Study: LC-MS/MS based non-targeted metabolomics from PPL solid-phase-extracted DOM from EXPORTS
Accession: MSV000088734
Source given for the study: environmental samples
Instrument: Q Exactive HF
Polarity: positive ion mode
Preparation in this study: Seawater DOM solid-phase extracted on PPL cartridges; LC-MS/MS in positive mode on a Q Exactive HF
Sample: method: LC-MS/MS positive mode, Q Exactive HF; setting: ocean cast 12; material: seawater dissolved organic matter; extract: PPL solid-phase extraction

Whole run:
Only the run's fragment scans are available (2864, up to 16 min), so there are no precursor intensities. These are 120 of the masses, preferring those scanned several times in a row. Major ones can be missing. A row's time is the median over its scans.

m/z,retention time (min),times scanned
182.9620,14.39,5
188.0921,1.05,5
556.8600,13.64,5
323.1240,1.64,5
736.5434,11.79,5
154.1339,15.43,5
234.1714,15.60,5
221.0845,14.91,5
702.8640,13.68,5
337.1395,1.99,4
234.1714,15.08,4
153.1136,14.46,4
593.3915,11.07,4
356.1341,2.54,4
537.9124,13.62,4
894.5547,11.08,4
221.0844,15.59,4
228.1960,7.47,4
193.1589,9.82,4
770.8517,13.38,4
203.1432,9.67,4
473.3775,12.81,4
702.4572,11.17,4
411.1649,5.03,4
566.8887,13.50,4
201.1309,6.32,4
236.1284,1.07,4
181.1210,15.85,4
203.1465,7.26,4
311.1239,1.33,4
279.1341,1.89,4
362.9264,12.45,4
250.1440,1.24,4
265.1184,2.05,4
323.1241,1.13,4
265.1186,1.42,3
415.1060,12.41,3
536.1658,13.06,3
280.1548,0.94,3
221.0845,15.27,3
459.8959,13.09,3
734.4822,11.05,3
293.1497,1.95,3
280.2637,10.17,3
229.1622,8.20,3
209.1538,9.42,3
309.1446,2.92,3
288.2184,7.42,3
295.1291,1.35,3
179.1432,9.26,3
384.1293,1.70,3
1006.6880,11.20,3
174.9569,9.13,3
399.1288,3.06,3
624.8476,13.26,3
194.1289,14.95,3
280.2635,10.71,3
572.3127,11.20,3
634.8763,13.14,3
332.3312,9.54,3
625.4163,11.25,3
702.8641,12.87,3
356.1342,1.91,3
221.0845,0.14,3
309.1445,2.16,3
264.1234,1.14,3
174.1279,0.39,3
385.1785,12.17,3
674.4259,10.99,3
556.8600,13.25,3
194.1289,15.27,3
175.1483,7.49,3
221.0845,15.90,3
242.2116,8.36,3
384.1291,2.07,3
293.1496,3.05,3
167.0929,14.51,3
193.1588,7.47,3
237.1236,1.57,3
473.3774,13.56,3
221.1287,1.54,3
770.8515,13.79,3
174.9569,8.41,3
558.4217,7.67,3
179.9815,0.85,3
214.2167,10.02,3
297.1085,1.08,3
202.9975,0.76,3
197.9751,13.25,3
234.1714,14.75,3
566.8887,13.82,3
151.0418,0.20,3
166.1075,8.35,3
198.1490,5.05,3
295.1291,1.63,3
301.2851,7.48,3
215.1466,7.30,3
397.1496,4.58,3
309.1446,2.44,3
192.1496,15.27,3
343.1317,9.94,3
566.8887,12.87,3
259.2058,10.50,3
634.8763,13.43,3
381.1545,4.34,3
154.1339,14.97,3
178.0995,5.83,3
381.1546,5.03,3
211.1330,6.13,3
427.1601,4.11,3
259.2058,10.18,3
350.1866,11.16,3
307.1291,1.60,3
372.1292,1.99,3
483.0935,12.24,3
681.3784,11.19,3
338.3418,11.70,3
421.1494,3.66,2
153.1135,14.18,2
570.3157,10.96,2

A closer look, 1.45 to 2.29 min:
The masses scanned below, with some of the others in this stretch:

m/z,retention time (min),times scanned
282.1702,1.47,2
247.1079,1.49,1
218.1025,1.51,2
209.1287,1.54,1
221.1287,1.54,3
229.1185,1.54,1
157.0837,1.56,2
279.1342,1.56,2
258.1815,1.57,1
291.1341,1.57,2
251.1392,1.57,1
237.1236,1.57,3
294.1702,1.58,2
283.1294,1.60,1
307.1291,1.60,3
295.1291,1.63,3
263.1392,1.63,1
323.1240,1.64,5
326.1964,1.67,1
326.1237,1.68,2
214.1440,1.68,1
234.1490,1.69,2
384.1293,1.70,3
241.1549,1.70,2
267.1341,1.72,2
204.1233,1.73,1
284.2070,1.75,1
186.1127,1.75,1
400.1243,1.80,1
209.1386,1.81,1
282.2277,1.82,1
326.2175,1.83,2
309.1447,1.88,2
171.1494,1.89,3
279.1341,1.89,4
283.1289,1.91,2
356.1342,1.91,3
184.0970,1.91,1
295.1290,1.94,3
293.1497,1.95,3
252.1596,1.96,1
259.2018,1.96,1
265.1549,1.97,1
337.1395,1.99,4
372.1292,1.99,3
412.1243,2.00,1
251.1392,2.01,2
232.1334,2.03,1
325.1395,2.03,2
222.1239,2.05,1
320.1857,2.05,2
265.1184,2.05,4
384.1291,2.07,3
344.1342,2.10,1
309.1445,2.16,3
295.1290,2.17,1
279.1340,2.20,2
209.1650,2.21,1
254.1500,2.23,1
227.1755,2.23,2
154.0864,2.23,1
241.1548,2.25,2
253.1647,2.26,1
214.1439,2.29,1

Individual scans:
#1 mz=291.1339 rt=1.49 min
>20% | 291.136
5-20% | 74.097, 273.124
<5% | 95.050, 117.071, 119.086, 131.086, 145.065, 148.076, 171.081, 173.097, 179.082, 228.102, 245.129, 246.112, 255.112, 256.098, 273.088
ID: Ion formula C15H19N2O4+; adduct and structure open.
Fragment ions:
  291.136 precursor
  273.124 C15H17N2O3+ loss of H2O
  256.098 C15H14NO3+ loss of H2O + NH3
  245.129 C14H17N2O2+ loss of CH2O2
  228.102 C14H14NO2+ loss of CH5NO2
  179.082 C9H11N2O2+ loss of C6H8O2
  173.097 C12H13O+ loss of C3H6N2O3
  171.081 C12H11O+ loss of C3H8N2O3
  148.076 C9H10NO+ loss of C6H9NO3
  145.065 C10H9O+ loss of C5H10N2O3
  131.086 C10H11+ loss of C5H8N2O4
  119.086 C9H11+ loss of C6H8N2O4
  117.071 C9H9+ loss of C6H10N2O4
  95.050 C6H7O+ loss of C9H12N2O3
  74.097 C4H12N+

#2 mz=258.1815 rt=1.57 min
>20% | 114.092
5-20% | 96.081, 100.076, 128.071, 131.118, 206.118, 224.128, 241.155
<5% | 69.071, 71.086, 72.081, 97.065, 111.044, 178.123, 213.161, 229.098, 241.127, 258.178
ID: Ion C12H24N3O3+, likely [M+H]+ of C12H23N3O3; structure open. Likely class: Fatty Acyls.
Structure candidates for C12H23N3O3 [M+H]+, most likely first:
  NC(=O)CCCCCNC(=O)CCCCC(N)=O (in silico) (18%)
  other (82%)
Fragment ions:
  241.155 C12H21N2O3+ loss of NH3
  131.118 C6H15N2O+ loss of C6H9NO2
  128.071 C6H10NO2+ loss of C6H14N2O
  114.092 C6H12NO+ loss of C6H12N2O2
  111.044 C6H7O2+ loss of C6H17N3O
  100.076 C5H10NO+ loss of C7H14N2O2
  96.081 C6H10N+ loss of C6H14N2O3

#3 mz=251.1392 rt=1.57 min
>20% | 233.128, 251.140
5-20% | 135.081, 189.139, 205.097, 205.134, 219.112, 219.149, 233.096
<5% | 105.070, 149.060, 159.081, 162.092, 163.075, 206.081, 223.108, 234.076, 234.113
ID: Ion formula C13H19N2O3+; adduct and structure open.
Fragment ions:
  251.140 precursor
  234.113 C13H16NO3+ loss of NH3
  233.128 C13H17N2O2+ loss of H2O
  223.108 C11H15N2O3+ loss of C2H4
  206.081 C11H12NO3+ loss of C2H7N
  205.134 C12H17N2O+ loss of CH2O2
  205.097 C11H13N2O2+ loss of C2H6O
  189.139 C12H17N2+ loss of CH2O3
  162.092 C10H12NO+ loss of C3H7NO2
  159.081 C11H11O+ loss of C2H8N2O2
  149.060 C9H9O2+ loss of C4H10N2O
  135.081 C9H11O+ loss of C4H8N2O2
  105.070 C8H9+ loss of C5H10N2O3

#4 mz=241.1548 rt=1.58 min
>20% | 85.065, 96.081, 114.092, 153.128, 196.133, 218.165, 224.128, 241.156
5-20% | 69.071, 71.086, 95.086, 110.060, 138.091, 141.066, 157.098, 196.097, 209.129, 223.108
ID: Ion formula C12H21N2O3+; adduct and structure open.
Fragment ions:
  241.156 precursor
  209.129 C11H17N2O2+ loss of CH4O
  196.133 C11H18NO2+ loss of CH3NO
  196.097 C10H14NO3+ loss of C2H7N
  157.098 C7H13N2O2+ loss of C5H8O
  153.128 C10H17O+ loss of C2H4N2O2
  141.066 C6H9N2O2+ loss of C6H12O
  138.091 C8H12NO+ loss of C4H9NO2
  114.092 C6H12NO+ loss of C6H9NO2
  110.060 C6H8NO+ loss of C6H13NO2
  96.081 C6H10N+ loss of C6H11NO3
  95.086 C7H11+ loss of C5H10N2O3
  85.065 C5H9O+ loss of C7H12N2O2
  71.086 C5H11+ loss of C7H10N2O3
  69.071 C5H9+ loss of C7H12N2O3

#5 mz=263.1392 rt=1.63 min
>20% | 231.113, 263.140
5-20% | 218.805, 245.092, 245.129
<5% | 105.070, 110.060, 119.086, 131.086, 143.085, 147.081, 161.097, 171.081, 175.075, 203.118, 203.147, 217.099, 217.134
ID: Ion formula C14H19N2O3+; adduct and structure open.
Fragment ions:
  263.140 precursor
  245.129 C14H17N2O2+ loss of H2O
  231.113 C13H15N2O2+ loss of CH4O
  217.134 C13H17N2O+ loss of CH2O2
  217.099 C12H13N2O2+ loss of C2H6O
  203.118 C12H15N2O+ loss of C2H4O2
  175.075 C11H11O2+ loss of C3H8N2O
  171.081 C12H11O+ loss of C2H8N2O2
  161.097 C11H13O+ loss of C3H6N2O2
  147.081 C10H11O+ loss of C4H8N2O2
  143.085 C11H11+ loss of C3H8N2O3
  131.086 C10H11+ loss of C4H8N2O3
  119.086 C9H11+ loss of C5H8N2O3
  110.060 C6H8NO+ loss of C8H11NO2
  105.070 C8H9+ loss of C6H10N2O3

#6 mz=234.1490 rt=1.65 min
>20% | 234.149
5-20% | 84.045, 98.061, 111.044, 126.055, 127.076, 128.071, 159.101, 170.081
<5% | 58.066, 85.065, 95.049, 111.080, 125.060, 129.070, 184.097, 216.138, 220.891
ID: Ion formula C14H20NO2+; adduct and structure open.
Fragment ions:
  234.149 precursor
  129.070 C10H9+ loss of C4H11NO2
  128.071 C6H10NO2+ loss of C8H10
  127.076 C7H11O2+ loss of C7H9N
  126.055 C6H8NO2+ loss of C8H12
  125.060 C7H9O2+ loss of C7H11N
  111.080 C7H11O+ loss of C7H9NO
  111.044 C6H7O2+ loss of C8H13N
  98.061 C5H8NO+ loss of C9H12O
  95.049 C6H7O+ loss of C8H13NO
  85.065 C5H9O+ loss of C9H11NO
  84.045 C4H6NO+ loss of C10H14O
  58.066 C3H8N+ loss of C11H12O2

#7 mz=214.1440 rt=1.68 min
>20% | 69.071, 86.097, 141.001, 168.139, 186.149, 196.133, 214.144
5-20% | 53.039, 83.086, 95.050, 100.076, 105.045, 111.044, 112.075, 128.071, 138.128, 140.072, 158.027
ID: Ion formula C11H20NO3+; adduct and structure open.
Fragment ions:
  214.144 precursor
  196.133 C11H18NO2+ loss of H2O
  186.149 C10H20NO2+ loss of CO
  168.139 C10H18NO+ loss of CH2O2
  140.072 C7H10NO2+ loss of C4H10O
  138.128 C9H16N+ loss of C2H4O3
  128.071 C6H10NO2+ loss of C5H10O
  112.075 C6H10NO+ loss of C5H10O2
  111.044 C6H7O2+ loss of C5H13NO
  100.076 C5H10NO+ loss of C6H10O2
  95.050 C6H7O+ loss of C5H13NO2
  86.097 C5H12N+ loss of C6H8O3
  83.086 C6H11+ loss of C5H9NO3
  69.071 C5H9+ loss of C6H11NO3
  53.039 C4H5+ loss of C7H15NO3

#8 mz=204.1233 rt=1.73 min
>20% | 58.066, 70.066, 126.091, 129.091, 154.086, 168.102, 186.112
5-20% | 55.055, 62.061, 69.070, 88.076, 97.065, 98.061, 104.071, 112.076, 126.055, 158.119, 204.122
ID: Ion formula C9H18NO4+; adduct and structure open.
Fragment ions:
  204.122 precursor
  186.112 C9H16NO3+ loss of H2O
  168.102 C9H14NO2+ loss of 2 H2O
  158.119 C8H16NO2+ loss of CH2O2
  154.086 C8H12NO2+
  129.091 C7H13O2+ loss of C2H5NO2
  126.091 C7H12NO+ loss of C2H6O3
  126.055 C6H8NO2+
  112.076 C6H10NO+ loss of C3H8O3
  104.071 C4H10NO2+ loss of C5H8O2
  98.061 C5H8NO+ loss of C4H10O3
  97.065 C6H9O+ loss of C3H9NO3
  88.076 C4H10NO+ loss of C5H8O3
  70.066 C4H8N+ loss of C5H10O4
  69.070 C5H9+ loss of C4H9NO4
  62.061 C2H8NO+ loss of C7H10O3
  58.066 C3H8N+ loss of C6H10O4
  55.055 C4H7+ loss of C5H11NO4

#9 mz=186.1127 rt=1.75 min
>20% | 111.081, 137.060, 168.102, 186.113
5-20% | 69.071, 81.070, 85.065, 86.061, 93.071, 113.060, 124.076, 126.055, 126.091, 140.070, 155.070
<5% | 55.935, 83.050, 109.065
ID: Ion formula C9H16NO3+; adduct and structure open.
Fragment ions:
  186.113 precursor
  168.102 C9H14NO2+ loss of H2O
  155.070 C8H11O3+ loss of CH5N
  140.070 C7H10NO2+ loss of C2H6O
  137.060 C8H9O2+
  126.091 C7H12NO+ loss of C2H4O2
  126.055 C6H8NO2+ loss of C3H8O
  124.076 C7H10NO+ loss of C2H6O2
  113.060 C6H9O2+ loss of C3H7NO
  111.081 C7H11O+ loss of C2H5NO2
  109.065 C7H9O+ loss of C2H7NO2
  93.071 C7H9+ loss of C2H7NO3
  86.061 C4H8NO+ loss of C5H8O2
  85.065 C5H9O+ loss of C4H7NO2
  83.050 C5H7O+ loss of C4H9NO2
  81.070 C6H9+ loss of C3H7NO3
  69.071 C5H9+ loss of C4H7NO3

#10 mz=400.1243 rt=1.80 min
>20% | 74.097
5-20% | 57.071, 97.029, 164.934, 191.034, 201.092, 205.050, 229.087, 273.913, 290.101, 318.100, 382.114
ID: Best formula C17H21NO10 as [M+H]+; not identified further.
Fragment ions:
  382.114 C17H20NO9+ loss of H2O
  229.087 C14H13O3+ loss of C3H9NO7
  205.050 C11H9O4+ loss of C6H13NO6
  201.092 C13H13O2+ loss of C4H9NO8
  191.034 C10H7O4+
  97.029 C5H5O2+
  74.097 C4H12N+
  57.071 C4H9+

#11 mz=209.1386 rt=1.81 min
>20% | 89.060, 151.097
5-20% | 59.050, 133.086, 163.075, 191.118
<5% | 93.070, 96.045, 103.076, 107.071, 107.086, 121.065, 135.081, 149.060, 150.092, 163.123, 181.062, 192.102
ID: Ion C9H21O5+, likely [M+H]+ of C9H20O5; structure open. Likely class: Organooxygen compounds.
Structure candidates for C9H20O5 [M+H]+, most likely first:
  2-[2-[2-(2-hydroxyethoxy)ethoxy]ethoxy]propan-1-ol, CC(CO)OCCOCCOCCO (in silico) (5%)
  1-[2-[2-(2-hydroxyethoxy)ethoxy]ethoxy]propan-1-ol, CCC(O)OCCOCCOCCO (5%)
  3-[2-[2-(2-hydroxyethoxy)ethoxy]ethoxy]propan-1-ol, OCCCOCCOCCOCCO (in silico) (3%)
  other (87%)
Fragment ions:
  151.097 C6H15O4+ loss of C3H6O
  133.086 C6H13O3+ loss of C3H8O2
  107.071 C4H11O3+ loss of C5H10O2
  89.060 C4H9O2+ loss of C5H12O3
  59.050 C3H7O+ loss of C6H14O4

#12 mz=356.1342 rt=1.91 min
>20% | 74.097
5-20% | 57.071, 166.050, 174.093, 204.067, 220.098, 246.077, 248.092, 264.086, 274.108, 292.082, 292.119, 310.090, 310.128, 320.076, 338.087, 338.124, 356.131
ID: Ion formula C16H22NO8+; adduct and structure open.
Fragment ions:
  356.131 precursor
  338.124 C16H20NO7+ loss of H2O
  292.119 C15H18NO5+ loss of CH2O2 + H2O
  292.082 C14H14NO6+
  274.108 C15H16NO4+
  248.092 C13H14NO4+ loss of C3H8O4
  246.077 C13H12NO4+
  220.098 C12H14NO3+ loss of C4H8O5
  204.067 C11H10NO3+ loss of C5H12O5
  174.093 C11H12NO+ loss of C5H10O7
  166.050 C8H8NO3+ loss of C8H14O5
  74.097 C4H12N+
  57.071 C4H9+

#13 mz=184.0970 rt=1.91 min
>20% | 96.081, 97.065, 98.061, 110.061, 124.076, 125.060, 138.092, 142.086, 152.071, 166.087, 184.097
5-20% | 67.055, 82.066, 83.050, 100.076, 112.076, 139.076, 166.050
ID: Ion formula C9H14NO3+; adduct and structure open.
Fragment ions:
  184.097 precursor
  166.087 C9H12NO2+ loss of H2O
  152.071 C8H10NO2+ loss of CH4O
  142.086 C7H12NO2+ loss of C2H2O
  139.076 C8H11O2+ loss of CH3NO
  138.092 C8H12NO+ loss of CH2O2
  125.060 C7H9O2+ loss of C2H5NO
  124.076 C7H10NO+ loss of C2H4O2
  112.076 C6H10NO+ loss of C3H4O2
  110.061 C6H8NO+ loss of C3H6O2
  100.076 C5H10NO+ loss of C4H4O2
  98.061 C5H8NO+ loss of C4H6O2
  97.065 C6H9O+ loss of C3H5NO2
  96.081 C6H10N+ loss of C3H4O3
  83.050 C5H7O+ loss of C4H7NO2
  82.066 C5H8N+ loss of C4H6O3
  67.055 C5H7+ loss of C4H7NO3

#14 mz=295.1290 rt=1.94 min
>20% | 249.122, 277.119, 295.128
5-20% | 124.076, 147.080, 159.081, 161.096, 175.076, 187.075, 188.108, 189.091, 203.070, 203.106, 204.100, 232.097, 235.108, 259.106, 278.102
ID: Ion formula C14H19N2O5+; adduct and structure open.
Fragment ions:
  295.128 precursor
  277.119 C14H17N2O4+ loss of H2O
  235.108 C12H15N2O3+ loss of C2H4O2
  232.097 C13H14NO3+ loss of CH5NO2
  203.070 C12H11O3+ loss of C2H8N2O2
  189.091 C12H13O2+ loss of C2H6N2O3
  188.108 C12H14NO+ loss of C2H5NO4
  187.075 C12H11O2+ loss of C2H8N2O3
  175.076 C11H11O2+ loss of C3H8N2O3
  159.081 C11H11O+ loss of C3H8N2O4
  147.080 C10H11O+ loss of C4H8N2O4
  124.076 C7H10NO+ loss of C7H9NO4

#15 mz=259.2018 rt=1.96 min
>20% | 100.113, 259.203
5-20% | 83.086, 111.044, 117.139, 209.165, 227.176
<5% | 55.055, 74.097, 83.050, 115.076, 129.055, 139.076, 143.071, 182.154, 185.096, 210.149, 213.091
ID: Ion C13H27N2O3+, likely [M+H]+ of C13H26N2O3; structure open.
Structure candidates for C13H26N2O3 [M+H]+, most likely first:
  methyl 6-(6-aminohexylamino)-6-oxohexanoate, COC(=O)CCCCC(=O)NCCCCCCN (45%)
  7-(6-aminohexylamino)-7-oxoheptanoic acid, NCCCCCCNC(=O)CCCCCC(=O)O (18%)
  other (37%)
Fragment ions:
  259.203 precursor
  227.176 C12H23N2O2+ loss of CH4O
  210.149 C12H20NO2+
  209.165 C12H21N2O+
  117.139 C6H17N2+ loss of C7H10O3
  115.076 C6H11O2+ loss of C7H16N2O
  111.044 C6H7O2+
  100.113 C6H14N+ loss of C7H13NO3
  83.086 C6H11+ loss of C7H16N2O3
  55.055 C4H7+

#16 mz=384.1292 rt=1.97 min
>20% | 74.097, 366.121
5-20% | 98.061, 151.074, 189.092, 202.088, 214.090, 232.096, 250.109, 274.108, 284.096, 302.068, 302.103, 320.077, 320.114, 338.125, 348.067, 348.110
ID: Tentative composition C17H22NO9+.
Fragment ions:
  338.125 C16H20NO7+ loss of CH2O2
  320.114 C16H18NO6+ loss of CH2O2 + H2O
  320.077 C15H14NO7+
  302.103 C16H16NO5+
  302.068 C15H12NO6+
  274.108 C15H16NO4+ loss of C2H6O5
  250.109 C13H16NO4+ loss of C4H6O5
  202.088 C12H12NO2+ loss of C5H10O7
  189.092 C12H13O2+ loss of C5H9NO7
  98.061 C5H8NO+
  74.097 C4H12N+

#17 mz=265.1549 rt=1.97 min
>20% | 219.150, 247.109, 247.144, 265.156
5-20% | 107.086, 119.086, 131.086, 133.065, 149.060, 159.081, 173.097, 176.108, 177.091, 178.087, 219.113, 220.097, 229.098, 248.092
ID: Ion formula C14H21N2O3+; adduct and structure open.
Fragment ions:
  265.156 precursor
  247.144 C14H19N2O2+ loss of H2O
  220.097 C12H14NO3+ loss of C2H7N
  219.150 C13H19N2O+ loss of CH2O2
  219.113 C12H15N2O2+ loss of C2H6O
  178.087 C10H12NO2+ loss of C4H9NO
  177.091 C11H13O2+ loss of C3H8N2O
  176.108 C11H14NO+ loss of C3H7NO2
  173.097 C12H13O+ loss of C2H8N2O2
  159.081 C11H11O+ loss of C3H10N2O2
  149.060 C9H9O2+ loss of C5H12N2O
  133.065 C9H9O+ loss of C5H12N2O2
  131.086 C10H11+ loss of C4H10N2O3
  119.086 C9H11+ loss of C5H10N2O3
  107.086 C8H11+ loss of C6H10N2O3

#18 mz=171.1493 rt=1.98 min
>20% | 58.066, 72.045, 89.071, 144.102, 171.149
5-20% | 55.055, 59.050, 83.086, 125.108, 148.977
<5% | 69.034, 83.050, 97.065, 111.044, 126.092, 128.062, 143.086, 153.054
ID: Ion C9H19N2O+, likely [M+H]+ of C9H18N2O; structure open.
Structure candidates for C9H18N2O [M+H]+, most likely first:
  3-Cyclohexyl-1,1-dimethylurea, CN(C)C(=O)NC1CCCCC1 (42%)
  other (58%)
Fragment ions:
  171.149 precursor
  125.108 C7H13N2+ loss of C2H6O
  89.071 C3H9N2O+ loss of C6H10
  83.086 C6H11+ loss of C3H8N2O
  72.045 C3H6NO+ loss of C6H13N
  59.050 C3H7O+ loss of C6H12N2
  58.066 C3H8N+ loss of C6H11NO
  55.055 C4H7+ loss of C5H12N2O

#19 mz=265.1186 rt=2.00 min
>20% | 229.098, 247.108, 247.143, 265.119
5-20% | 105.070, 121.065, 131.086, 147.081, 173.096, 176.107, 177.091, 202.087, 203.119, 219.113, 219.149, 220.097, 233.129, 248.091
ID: Ion formula C13H17N2O4+; adduct and structure open.
Fragment ions:
  265.119 precursor
  247.108 C13H15N2O3+ loss of H2O
  229.098 C13H13N2O2+ loss of 2 H2O
  220.097 C12H14NO3+ loss of CH3NO
  219.113 C12H15N2O2+ loss of CH2O2
  203.119 C12H15N2O+ loss of CH2O3
  202.087 C12H12NO2+ loss of CH5NO2
  177.091 C11H13O2+ loss of C2H4N2O2
  176.107 C11H14NO+ loss of C2H3NO3
  173.096 C12H13O+ loss of CH4N2O3
  147.081 C10H11O+ loss of C3H6N2O3
  131.086 C10H11+ loss of C3H6N2O4
  121.065 C8H9O+ loss of C5H8N2O3
  105.070 C8H9+ loss of C5H8N2O4

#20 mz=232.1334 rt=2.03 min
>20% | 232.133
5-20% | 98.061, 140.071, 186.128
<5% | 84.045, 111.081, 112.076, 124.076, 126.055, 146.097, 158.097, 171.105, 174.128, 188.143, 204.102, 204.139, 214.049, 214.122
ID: Ion formula C14H18NO2+; adduct and structure open.
Fragment ions:
  232.133 precursor
  204.139 C13H18NO+ loss of CO
  186.128 C13H16N+ loss of CH2O2
  174.128 C12H16N+ loss of C2H2O2
  171.105 C12H13N+•
  158.097 C11H12N+ loss of C3H6O2
  146.097 C10H12N+ loss of C4H6O2
  140.071 C7H10NO2+ loss of C7H8
  126.055 C6H8NO2+ loss of C8H10
  124.076 C7H10NO+ loss of C7H8O
  112.076 C6H10NO+ loss of C8H8O
  111.081 C7H11O+ loss of C7H7NO
  98.061 C5H8NO+ loss of C9H10O
  84.045 C4H6NO+ loss of C10H12O

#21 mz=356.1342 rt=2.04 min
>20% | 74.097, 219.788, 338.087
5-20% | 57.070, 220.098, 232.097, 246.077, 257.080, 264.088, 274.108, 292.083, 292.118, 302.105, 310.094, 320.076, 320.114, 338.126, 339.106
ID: Ion formula C16H22NO8+; adduct and structure open.
Fragment ions:
  338.126 C16H20NO7+ loss of H2O
  320.114 C16H18NO6+ loss of 2 H2O
  292.118 C15H18NO5+ loss of CH2O2 + H2O
  292.083 C14H14NO6+
  274.108 C15H16NO4+
  264.088 C13H14NO5+ loss of C3H8O3
  246.077 C13H12NO4+
  232.097 C13H14NO3+ loss of C3H8O5
  220.098 C12H14NO3+ loss of C4H8O5
  74.097 C4H12N+
  57.070 C4H9+

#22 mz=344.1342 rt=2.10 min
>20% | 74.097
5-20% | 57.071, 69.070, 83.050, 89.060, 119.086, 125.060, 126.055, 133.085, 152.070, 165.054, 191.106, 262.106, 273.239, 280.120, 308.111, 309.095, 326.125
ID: Tentative composition C15H22NO8+.
Fragment ions:
  326.125 C15H20NO7+ loss of H2O
  280.120 C14H18NO5+ loss of CH2O2 + H2O
  191.106 C12H15O2+ loss of C3H7NO6
  165.054 C9H9O3+ loss of C6H13NO5
  152.070 C8H10NO2+ loss of C7H12O6
  133.085 C6H13O3+
  126.055 C6H8NO2+
  125.060 C7H9O2+
  119.086 C9H11+
  89.060 C4H9O2+
  83.050 C5H7O+
  74.097 C4H12N+
  69.070 C5H9+
  57.071 C4H9+

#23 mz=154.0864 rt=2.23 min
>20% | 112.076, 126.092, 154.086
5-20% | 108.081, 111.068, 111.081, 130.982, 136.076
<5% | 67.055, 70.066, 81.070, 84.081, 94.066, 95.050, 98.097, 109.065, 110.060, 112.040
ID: Ion formula C8H12NO2+; adduct and structure open.
Fragment ions:
  154.086 precursor
  136.076 C8H10NO+ loss of H2O
  126.092 C7H12NO+ loss of CO
  112.076 C6H10NO+ loss of C2H2O
  111.081 C7H11O+ loss of HNCO
  110.060 C6H8NO+ loss of C2H4O
  108.081 C7H10N+ loss of CH2O2

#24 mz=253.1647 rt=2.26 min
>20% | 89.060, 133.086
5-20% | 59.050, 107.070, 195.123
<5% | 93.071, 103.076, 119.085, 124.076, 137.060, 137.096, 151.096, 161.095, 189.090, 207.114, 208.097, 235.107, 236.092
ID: Ion C11H25O6+, likely [M+H]+ of C11H24O6; structure open.
Structure candidates for C11H24O6 [M+H]+, most likely first:
  CC(CO)OCCOCCOCCOCCO (in silico) (7%)
  OCCCOCCOCCOCCOCCO (in silico) (3%)
  other (90%)
Fragment ions:
  195.123 C8H19O5+ loss of C3H6O
  133.086 C6H13O3+ loss of C5H12O3
  107.070 C4H11O3+ loss of C7H14O3
  89.060 C4H9O2+ loss of C7H16O4
  59.050 C3H7O+ loss of C8H18O5

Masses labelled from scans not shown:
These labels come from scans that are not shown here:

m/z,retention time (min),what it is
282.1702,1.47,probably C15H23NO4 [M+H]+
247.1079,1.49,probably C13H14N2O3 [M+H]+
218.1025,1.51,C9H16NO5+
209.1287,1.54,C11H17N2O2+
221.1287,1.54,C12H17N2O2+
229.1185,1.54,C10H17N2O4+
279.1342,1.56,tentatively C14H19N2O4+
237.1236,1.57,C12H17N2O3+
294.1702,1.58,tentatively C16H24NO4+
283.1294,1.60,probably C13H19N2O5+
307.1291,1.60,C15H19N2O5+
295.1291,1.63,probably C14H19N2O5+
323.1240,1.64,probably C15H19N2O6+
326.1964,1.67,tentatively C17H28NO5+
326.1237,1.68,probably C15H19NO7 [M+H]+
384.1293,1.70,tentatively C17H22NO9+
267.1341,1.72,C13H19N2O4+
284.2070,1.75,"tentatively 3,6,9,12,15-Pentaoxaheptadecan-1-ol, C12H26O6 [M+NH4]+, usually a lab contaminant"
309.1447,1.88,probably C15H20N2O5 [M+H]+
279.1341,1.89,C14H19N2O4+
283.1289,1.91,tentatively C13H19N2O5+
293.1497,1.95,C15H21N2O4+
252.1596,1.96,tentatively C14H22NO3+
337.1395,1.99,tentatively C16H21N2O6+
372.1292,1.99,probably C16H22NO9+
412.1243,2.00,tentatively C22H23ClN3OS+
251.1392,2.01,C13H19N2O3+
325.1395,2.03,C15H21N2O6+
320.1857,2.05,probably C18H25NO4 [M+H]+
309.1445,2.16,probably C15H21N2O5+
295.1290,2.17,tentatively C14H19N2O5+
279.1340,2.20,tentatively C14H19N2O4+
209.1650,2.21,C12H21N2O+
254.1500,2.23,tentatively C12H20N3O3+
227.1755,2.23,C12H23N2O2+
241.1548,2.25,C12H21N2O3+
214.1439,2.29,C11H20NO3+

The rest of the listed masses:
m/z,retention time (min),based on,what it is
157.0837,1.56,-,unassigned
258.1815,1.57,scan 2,probably C12H23N3O3 [M+H]+
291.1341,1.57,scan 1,C15H19N2O4+
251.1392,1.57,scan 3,C13H19N2O3+
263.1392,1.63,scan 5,C14H19N2O3+
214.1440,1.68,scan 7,C11H20NO3+
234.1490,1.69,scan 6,C14H20NO2+
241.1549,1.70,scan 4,C12H21N2O3+
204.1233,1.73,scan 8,C9H18NO4+
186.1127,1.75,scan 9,C9H16NO3+
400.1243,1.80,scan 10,probably C17H21NO10 [M+H]+
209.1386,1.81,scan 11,probably C9H20O5 [M+H]+
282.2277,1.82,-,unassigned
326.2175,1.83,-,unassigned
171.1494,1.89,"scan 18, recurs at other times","probably C9H18N2O [M+H]+ (perhaps background, or a peak's tail)"
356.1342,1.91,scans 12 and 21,C16H22NO8+
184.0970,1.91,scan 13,C9H14NO3+
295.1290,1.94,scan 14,C14H19N2O5+
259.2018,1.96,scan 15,probably C13H26N2O3 [M+H]+
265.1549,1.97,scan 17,C14H21N2O3+
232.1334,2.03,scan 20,C14H18NO2+
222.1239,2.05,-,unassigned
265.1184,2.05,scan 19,C13H17N2O4+
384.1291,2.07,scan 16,tentatively C17H22NO9+
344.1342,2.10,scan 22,tentatively C15H22NO8+
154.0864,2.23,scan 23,C8H12NO2+
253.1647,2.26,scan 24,probably C11H24O6 [M+H]+